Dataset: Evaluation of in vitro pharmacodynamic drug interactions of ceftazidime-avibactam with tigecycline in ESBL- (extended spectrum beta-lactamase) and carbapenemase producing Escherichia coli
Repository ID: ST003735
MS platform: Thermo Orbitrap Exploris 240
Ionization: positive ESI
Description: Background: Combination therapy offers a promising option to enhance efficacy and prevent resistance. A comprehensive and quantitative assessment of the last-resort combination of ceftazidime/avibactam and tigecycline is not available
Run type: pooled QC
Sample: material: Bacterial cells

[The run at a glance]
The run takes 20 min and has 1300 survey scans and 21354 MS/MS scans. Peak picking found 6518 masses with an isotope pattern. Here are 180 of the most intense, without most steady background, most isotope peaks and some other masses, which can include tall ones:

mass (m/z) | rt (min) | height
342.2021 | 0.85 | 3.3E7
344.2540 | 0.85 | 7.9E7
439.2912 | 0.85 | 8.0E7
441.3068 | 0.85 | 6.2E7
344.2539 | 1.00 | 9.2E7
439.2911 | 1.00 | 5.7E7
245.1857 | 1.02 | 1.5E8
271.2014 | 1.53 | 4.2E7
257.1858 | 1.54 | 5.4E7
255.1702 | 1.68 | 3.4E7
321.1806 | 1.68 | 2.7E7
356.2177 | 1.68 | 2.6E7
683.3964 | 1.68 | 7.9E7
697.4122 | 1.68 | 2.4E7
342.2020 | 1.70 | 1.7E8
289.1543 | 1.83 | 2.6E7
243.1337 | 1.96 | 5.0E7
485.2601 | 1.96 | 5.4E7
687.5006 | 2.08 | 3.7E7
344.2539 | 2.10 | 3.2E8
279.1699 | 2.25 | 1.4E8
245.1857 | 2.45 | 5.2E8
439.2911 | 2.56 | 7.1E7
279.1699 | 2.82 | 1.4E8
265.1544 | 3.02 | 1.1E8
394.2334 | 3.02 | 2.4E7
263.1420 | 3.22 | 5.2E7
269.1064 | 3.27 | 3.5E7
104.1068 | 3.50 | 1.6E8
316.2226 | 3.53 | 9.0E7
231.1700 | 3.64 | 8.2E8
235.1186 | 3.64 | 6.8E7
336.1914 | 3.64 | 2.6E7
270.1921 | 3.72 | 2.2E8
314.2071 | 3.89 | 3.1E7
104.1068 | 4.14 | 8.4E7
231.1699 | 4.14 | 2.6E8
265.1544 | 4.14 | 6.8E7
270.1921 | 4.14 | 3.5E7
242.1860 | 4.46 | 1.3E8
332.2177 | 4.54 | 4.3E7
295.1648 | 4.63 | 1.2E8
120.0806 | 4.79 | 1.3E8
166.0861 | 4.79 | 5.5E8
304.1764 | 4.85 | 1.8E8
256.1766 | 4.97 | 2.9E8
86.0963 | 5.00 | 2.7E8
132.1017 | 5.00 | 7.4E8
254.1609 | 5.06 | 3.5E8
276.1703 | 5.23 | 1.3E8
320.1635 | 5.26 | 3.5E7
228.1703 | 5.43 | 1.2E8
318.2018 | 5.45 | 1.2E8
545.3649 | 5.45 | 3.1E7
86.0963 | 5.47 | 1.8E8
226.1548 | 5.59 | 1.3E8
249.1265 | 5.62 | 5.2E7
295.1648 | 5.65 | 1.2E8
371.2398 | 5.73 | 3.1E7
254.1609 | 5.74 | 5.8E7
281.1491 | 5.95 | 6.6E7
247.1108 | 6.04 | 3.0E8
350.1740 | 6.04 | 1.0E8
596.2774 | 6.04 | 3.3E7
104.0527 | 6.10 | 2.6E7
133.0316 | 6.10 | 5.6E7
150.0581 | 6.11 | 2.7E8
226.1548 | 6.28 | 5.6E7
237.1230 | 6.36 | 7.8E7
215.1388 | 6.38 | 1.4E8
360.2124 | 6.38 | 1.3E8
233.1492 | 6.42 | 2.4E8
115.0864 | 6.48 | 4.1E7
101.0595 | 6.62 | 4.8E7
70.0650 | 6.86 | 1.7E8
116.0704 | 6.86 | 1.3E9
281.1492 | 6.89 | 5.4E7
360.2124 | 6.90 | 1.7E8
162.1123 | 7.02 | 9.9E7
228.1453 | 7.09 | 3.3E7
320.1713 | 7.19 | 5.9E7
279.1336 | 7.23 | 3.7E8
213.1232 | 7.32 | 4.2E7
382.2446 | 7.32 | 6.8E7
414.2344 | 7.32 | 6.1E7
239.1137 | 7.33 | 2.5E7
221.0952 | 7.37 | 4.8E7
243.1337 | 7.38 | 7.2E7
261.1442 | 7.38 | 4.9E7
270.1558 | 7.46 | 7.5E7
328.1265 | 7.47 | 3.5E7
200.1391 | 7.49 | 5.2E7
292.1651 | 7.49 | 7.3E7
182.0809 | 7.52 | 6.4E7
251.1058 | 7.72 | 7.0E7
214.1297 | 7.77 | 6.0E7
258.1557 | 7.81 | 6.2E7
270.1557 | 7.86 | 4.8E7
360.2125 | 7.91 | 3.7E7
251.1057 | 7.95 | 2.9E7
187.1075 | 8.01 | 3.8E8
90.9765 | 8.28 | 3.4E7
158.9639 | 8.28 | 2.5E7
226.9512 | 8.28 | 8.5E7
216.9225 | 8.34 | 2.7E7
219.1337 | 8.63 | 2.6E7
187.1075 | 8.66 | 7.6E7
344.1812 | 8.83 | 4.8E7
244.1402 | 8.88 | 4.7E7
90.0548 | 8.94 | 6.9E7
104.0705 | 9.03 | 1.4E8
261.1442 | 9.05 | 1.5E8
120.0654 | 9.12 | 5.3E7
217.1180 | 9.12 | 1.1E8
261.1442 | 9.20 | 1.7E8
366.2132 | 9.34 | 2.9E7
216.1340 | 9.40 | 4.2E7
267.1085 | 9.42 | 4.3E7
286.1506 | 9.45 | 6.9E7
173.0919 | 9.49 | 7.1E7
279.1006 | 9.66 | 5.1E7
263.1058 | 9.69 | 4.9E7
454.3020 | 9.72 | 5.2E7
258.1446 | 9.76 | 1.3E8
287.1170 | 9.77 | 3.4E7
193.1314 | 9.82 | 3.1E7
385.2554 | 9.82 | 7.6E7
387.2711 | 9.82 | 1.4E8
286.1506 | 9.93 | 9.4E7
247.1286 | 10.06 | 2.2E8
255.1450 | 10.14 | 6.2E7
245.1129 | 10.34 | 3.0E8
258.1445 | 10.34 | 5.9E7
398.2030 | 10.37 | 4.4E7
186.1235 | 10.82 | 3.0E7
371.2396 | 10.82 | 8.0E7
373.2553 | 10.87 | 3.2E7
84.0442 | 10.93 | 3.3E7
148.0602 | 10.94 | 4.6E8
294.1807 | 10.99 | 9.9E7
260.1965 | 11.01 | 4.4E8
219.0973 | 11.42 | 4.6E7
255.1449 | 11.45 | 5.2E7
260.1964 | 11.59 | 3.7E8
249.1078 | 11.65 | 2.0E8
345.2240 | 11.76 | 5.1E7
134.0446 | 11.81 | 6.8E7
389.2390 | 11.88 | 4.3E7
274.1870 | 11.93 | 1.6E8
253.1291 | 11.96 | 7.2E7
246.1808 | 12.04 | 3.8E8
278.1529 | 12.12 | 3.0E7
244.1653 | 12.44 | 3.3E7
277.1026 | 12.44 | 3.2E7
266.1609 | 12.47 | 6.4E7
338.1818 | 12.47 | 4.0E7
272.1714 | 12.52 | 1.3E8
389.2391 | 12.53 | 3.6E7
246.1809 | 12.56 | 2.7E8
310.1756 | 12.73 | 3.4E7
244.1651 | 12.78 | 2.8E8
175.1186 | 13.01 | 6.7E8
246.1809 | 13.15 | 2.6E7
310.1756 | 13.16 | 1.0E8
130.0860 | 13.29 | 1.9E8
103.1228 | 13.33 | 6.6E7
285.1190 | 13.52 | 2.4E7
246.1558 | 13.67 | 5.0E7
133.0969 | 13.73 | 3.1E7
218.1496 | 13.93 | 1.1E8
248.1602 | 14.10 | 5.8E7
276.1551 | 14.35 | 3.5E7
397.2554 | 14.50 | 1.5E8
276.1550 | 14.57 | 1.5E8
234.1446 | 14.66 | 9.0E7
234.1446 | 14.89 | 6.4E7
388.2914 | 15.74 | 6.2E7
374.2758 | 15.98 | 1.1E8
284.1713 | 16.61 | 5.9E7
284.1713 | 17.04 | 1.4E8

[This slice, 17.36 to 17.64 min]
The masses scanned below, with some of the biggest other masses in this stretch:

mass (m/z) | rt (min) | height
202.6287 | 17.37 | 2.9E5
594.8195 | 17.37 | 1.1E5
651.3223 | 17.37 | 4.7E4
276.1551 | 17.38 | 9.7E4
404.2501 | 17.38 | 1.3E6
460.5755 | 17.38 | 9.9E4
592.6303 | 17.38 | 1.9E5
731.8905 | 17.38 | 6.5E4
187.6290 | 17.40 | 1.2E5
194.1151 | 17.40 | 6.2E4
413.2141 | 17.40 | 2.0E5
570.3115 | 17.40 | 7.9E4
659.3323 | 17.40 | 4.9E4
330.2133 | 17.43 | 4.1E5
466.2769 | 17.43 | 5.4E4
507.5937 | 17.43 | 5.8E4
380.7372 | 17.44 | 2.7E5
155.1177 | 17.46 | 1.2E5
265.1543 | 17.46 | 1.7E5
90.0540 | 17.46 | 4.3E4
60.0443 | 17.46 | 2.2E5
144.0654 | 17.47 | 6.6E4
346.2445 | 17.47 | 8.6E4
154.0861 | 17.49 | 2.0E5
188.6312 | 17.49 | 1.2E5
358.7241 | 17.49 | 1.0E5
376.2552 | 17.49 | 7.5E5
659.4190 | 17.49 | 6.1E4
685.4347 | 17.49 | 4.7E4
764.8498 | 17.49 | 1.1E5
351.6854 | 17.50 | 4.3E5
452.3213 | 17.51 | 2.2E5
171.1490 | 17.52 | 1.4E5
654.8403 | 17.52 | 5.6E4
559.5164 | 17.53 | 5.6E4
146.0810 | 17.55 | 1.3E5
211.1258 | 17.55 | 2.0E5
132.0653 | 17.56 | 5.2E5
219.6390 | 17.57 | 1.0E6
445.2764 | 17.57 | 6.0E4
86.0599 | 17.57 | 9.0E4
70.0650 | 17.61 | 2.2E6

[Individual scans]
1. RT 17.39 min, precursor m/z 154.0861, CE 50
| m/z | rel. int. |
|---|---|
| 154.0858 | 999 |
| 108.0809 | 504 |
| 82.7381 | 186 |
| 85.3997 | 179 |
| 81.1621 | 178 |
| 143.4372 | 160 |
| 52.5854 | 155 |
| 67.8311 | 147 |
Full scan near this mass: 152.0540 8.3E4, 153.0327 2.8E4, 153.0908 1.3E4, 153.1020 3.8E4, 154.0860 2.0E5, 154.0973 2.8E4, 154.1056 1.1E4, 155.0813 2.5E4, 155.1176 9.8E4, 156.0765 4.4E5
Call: Ion formula C8H12NO2+; adduct and structure open. A better scan would help confirm this.

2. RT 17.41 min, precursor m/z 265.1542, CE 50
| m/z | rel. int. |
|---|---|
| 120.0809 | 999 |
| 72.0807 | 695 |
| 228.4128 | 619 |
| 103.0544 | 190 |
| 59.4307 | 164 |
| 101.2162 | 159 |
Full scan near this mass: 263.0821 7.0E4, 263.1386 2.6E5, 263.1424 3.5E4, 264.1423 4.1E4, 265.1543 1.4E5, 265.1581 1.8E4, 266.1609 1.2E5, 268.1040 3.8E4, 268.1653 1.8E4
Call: Likely Phenylalanylvaline, CC(C)C(NC(=O)C(N)Cc1ccccc1)C(=O)O or a close isomer (C14H20N2O3, [M+H]+). Estimated probability 0.78. Class: Carboxylic acids and derivatives.
Peak assignments:
  m/z 72.0807 C4H10N+
  m/z 103.0544 C8H7+
  m/z 120.0809 C8H10N+

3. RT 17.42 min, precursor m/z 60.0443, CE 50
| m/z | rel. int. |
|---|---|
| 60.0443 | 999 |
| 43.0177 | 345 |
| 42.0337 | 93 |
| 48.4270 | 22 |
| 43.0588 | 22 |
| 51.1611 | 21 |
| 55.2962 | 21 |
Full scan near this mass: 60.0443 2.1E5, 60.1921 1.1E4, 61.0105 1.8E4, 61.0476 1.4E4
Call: C2H6NO+; most likely C2H5NO as [M+H]+. No structure assigned. Estimated probability 0.99.
Candidates for C2H5NO [M+H]+, with the chance of each:
  Acetamide, CC(N)=O (45%)
  not listed (55%)
Peak assignments:
  m/z 42.0337 C2H4N+ (H2O lost)
  m/z 43.0177 C2H3O+ (NH3 lost)
  m/z 60.0443 precursor

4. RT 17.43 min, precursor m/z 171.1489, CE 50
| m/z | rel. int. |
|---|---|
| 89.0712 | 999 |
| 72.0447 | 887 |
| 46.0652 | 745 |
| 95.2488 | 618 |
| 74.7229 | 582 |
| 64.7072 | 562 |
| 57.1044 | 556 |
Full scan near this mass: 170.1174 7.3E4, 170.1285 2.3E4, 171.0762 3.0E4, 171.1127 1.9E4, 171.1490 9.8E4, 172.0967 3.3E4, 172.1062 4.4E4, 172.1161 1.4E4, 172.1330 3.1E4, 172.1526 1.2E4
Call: Tentatively 3-Cyclohexyl-1,1-dimethylurea, CN(C)C(=O)NC1CCCCC1 (C9H18N2O, [M+H]+). Estimated probability 0.65. Class: Organic carbonic acids and derivatives.
Candidates for C9H18N2O [M+H]+, with the chance of each:
  3-Cyclohexyl-1,1-dimethylurea, CN(C)C(=O)NC1CCCCC1 (65%)
  not listed (35%)
Peak assignments:
  m/z 46.0652 C2H8N+
  m/z 72.0447 C3H6NO+ (C6H13N lost)
  m/z 89.0712 C3H9N2O+ (C6H10 lost)

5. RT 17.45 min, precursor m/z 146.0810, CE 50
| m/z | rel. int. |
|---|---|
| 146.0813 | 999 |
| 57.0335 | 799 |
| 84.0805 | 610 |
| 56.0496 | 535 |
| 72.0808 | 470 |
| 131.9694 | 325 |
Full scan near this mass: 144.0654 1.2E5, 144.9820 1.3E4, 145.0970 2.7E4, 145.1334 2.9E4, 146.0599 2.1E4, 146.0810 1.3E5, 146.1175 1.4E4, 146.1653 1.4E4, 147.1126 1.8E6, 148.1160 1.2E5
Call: C6H12NO3+; most likely C6H11NO3 as [M+H]+. No structure assigned. Estimated probability 0.84.
Peak assignments:
  m/z 56.0496 C3H6N+ (C3H6O3 lost)
  m/z 57.0335 C3H5O+ (C3H7NO2 lost)
  m/z 72.0808 C4H10N+ (C2H2O3 lost)
  m/z 84.0805 C5H10N+ (CH2O3 lost)
  m/z 146.0813 precursor

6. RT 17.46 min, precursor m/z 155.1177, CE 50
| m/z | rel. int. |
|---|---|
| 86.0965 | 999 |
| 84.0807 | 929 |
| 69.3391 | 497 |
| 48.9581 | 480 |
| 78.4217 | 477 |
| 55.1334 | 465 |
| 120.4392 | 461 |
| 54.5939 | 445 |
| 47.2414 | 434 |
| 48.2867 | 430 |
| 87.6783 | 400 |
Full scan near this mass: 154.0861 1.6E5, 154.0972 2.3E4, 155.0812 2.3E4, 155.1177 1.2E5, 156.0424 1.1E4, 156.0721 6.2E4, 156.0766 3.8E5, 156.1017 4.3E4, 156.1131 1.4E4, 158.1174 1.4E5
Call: C8H15N2O+; most likely C8H14N2O as [M+H]+. No structure assigned. Some main peaks are unassigned, so the spectrum may be mixed.

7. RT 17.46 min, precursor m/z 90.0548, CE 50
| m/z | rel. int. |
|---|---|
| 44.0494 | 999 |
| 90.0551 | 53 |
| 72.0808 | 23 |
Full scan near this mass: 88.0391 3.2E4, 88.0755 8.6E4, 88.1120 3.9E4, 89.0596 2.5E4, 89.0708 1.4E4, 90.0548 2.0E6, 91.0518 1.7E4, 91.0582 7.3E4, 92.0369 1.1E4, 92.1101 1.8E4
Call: Tentatively Alanine, CC(N)C(=O)O (C3H7NO2, [M+H]+). Estimated probability 0.51. Class: Carboxylic acids and derivatives.
Candidates for C3H7NO2 [M+H]+, with the chance of each:
  Alanine, CC(N)C(=O)O (51%)
  Sarcosine, CNCC(=O)O (13%)
  not listed (36%)
Peak assignments:
  m/z 44.0494 C2H6N+ (CH2O2 lost)
  m/z 90.0551 precursor

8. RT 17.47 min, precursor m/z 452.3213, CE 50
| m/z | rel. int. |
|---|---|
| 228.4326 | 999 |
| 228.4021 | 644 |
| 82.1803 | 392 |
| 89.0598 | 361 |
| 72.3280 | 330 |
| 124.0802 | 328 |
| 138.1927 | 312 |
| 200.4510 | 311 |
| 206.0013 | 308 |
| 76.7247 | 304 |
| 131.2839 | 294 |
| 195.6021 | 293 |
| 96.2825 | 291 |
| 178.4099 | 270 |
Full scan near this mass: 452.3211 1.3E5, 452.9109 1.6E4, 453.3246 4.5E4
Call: Ion formula probably C22H46NO8+. A better scan would help confirm this. Some main peaks are unassigned, so the spectrum may be mixed.

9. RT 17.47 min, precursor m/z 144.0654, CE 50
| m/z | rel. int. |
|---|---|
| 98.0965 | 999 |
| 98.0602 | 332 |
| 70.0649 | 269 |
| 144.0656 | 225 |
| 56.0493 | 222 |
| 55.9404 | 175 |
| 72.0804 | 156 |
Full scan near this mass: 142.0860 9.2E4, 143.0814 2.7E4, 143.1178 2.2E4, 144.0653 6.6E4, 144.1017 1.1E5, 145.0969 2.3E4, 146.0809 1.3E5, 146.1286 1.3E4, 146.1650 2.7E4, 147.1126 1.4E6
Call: C6H10NO3+; most likely C6H9NO3 as [M+H]+. No structure assigned. The spectrum may be mixed.

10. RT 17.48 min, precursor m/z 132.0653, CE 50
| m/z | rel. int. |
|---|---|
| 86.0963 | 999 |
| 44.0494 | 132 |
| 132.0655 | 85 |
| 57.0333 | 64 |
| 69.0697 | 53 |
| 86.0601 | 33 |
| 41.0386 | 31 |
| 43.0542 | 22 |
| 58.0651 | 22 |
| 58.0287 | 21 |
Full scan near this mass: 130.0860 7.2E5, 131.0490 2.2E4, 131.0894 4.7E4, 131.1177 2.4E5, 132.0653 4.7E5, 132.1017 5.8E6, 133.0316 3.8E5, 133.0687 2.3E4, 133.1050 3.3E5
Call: Ion formula C5H10NO3+; adduct and structure open. Some main peaks are unassigned, so the spectrum may be mixed. The spectrum may be mixed.

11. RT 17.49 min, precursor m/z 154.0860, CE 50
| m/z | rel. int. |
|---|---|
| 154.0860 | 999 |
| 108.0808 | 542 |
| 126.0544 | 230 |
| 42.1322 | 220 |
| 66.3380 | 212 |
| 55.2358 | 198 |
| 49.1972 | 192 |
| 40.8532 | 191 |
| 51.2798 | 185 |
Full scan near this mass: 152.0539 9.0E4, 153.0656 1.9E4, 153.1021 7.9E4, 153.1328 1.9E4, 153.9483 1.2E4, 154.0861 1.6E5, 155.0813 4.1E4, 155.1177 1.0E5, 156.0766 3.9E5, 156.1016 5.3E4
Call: Ion formula C8H12NO2+; adduct and structure open. A better scan would help confirm this.

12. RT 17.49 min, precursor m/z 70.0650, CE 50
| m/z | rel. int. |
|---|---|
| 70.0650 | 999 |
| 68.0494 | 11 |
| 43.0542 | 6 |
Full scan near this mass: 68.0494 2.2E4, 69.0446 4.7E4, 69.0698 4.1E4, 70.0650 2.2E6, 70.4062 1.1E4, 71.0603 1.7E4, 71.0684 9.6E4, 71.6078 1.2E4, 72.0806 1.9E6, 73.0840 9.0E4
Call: Ion formula C4H8N+; adduct and structure open.

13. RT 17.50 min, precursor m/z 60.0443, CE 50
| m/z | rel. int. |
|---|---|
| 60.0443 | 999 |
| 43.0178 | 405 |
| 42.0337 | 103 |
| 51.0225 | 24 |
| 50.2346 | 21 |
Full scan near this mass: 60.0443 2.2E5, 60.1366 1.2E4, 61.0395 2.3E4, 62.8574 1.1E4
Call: Ion formula C2H6NO+; adduct and structure open. Estimated probability 1.00.
Peak assignments:
  m/z 42.0337 C2H4N+ (H2O lost)
  m/z 43.0178 C2H3O+ (NH3 lost)
  m/z 60.0443 precursor

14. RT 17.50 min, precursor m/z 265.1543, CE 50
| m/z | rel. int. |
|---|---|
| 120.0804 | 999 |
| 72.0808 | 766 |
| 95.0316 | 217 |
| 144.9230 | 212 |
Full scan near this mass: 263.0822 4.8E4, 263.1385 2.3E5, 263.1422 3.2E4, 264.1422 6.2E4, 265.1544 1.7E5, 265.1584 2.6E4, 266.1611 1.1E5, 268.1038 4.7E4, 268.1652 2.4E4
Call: C14H21N2O3+; most likely C14H20N2O3 as [M+H]+. No structure assigned. Estimated probability 0.86. Class: Carboxylic acids and derivatives.
Candidates for C14H20N2O3 [M+H]+, with the chance of each:
  Valylphenylalanine, CC(C)C(N)C(=O)NC(Cc1ccccc1)C(=O)O (16%)
  Phenylalanylvaline, CC(C)C(NC(=O)C(N)Cc1ccccc1)C(=O)O (5%)
  not listed (79%)
Peak assignments:
  m/z 72.0808 C4H10N+
  m/z 120.0804 C8H10N+

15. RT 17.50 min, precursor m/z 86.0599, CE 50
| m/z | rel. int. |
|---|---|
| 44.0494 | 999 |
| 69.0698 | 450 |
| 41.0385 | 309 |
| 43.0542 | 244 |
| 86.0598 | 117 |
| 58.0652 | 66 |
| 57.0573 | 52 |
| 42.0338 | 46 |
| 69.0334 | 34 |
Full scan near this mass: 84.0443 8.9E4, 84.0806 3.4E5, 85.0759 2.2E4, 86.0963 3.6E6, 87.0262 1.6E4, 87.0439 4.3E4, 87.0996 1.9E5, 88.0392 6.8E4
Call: C4H8NO+; most likely C4H7NO as [M+H]+. No structure assigned. Estimated probability 0.90. The spectrum may be mixed.
Candidates for C4H7NO [M+H]+, with the chance of each:
  pyrrolidin-3-one, O=C1CCNC1 (10%)
  2-methylazetidin-3-one, CC1NCC1=O (3%)
  not listed (87%)
Peak assignments:
  m/z 41.0385 C3H5+ (CH3NO lost)
  m/z 42.0338 C2H4N+ (C2H4O lost)
  m/z 43.0542 C3H7+ (HNCO lost)
  m/z 44.0494 C2H6N+ (C2H2O lost)
  m/z 58.0652 C3H8N+ (CO lost)
  m/z 86.0598 precursor

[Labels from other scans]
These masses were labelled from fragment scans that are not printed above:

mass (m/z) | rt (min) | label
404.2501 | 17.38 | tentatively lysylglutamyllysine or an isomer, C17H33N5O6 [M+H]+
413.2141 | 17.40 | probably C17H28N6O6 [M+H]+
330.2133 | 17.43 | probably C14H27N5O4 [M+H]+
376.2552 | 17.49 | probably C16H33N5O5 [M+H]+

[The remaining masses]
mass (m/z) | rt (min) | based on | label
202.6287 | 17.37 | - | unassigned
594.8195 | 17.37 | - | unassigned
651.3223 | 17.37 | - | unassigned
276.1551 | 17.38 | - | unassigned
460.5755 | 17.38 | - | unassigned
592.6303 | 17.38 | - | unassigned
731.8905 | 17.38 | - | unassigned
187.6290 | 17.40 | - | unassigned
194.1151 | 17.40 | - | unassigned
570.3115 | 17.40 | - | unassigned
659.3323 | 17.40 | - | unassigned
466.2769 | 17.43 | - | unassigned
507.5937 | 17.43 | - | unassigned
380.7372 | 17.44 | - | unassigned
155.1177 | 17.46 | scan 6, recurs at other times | probably C8H14N2O [M+H]+ (the spectrum may be mixed) (perhaps background, or a peak's tail)
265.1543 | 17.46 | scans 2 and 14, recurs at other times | likely Phenylalanylvaline or an isomer, C14H20N2O3 [M+H]+ (perhaps background, or a peak's tail)
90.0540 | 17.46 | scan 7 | tentatively Alanine, C3H7NO2 [M+H]+
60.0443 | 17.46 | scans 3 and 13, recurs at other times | probably C2H5NO [M+H]+ (perhaps background, or a peak's tail)
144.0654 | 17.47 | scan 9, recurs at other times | probably C6H9NO3 [M+H]+ (the spectrum may be mixed) (perhaps background, or a peak's tail)
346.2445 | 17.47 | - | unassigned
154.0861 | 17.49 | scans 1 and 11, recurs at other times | probably C8H12NO2+ (perhaps background, or a peak's tail)
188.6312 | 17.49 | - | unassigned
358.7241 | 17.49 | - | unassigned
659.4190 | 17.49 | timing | probably [2M+H]+ of the molecule that gives 330.2133 (C14H27N5O4)
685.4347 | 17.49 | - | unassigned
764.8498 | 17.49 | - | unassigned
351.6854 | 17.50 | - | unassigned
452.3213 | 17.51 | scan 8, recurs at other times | tentatively C22H46NO8+ (the spectrum may be mixed) (perhaps background, or a peak's tail)
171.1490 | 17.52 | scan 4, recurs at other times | tentatively 3-Cyclohexyl-1,1-dimethylurea, C9H18N2O [M+H]+ (perhaps background, or a peak's tail)
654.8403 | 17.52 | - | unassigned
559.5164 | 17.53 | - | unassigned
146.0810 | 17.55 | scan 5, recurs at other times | probably C6H11NO3 [M+H]+ (perhaps background, or a peak's tail)
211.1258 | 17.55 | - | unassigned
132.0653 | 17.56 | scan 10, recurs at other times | probably C5H10NO3+ (the spectrum may be mixed) (perhaps background, or a peak's tail)
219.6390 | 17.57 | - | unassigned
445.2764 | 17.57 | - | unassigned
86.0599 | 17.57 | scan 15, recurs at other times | probably C4H7NO [M+H]+ (the spectrum may be mixed) (perhaps background, or a peak's tail)
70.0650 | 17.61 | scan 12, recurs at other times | probably C4H8N+ (perhaps background, or a peak's tail)

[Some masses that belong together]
- At 17.43 min, 2 masses probably come from one molecule, C14H27N5O4: 330.2133 [M+H]+ and 659.4190 [2M+H]+.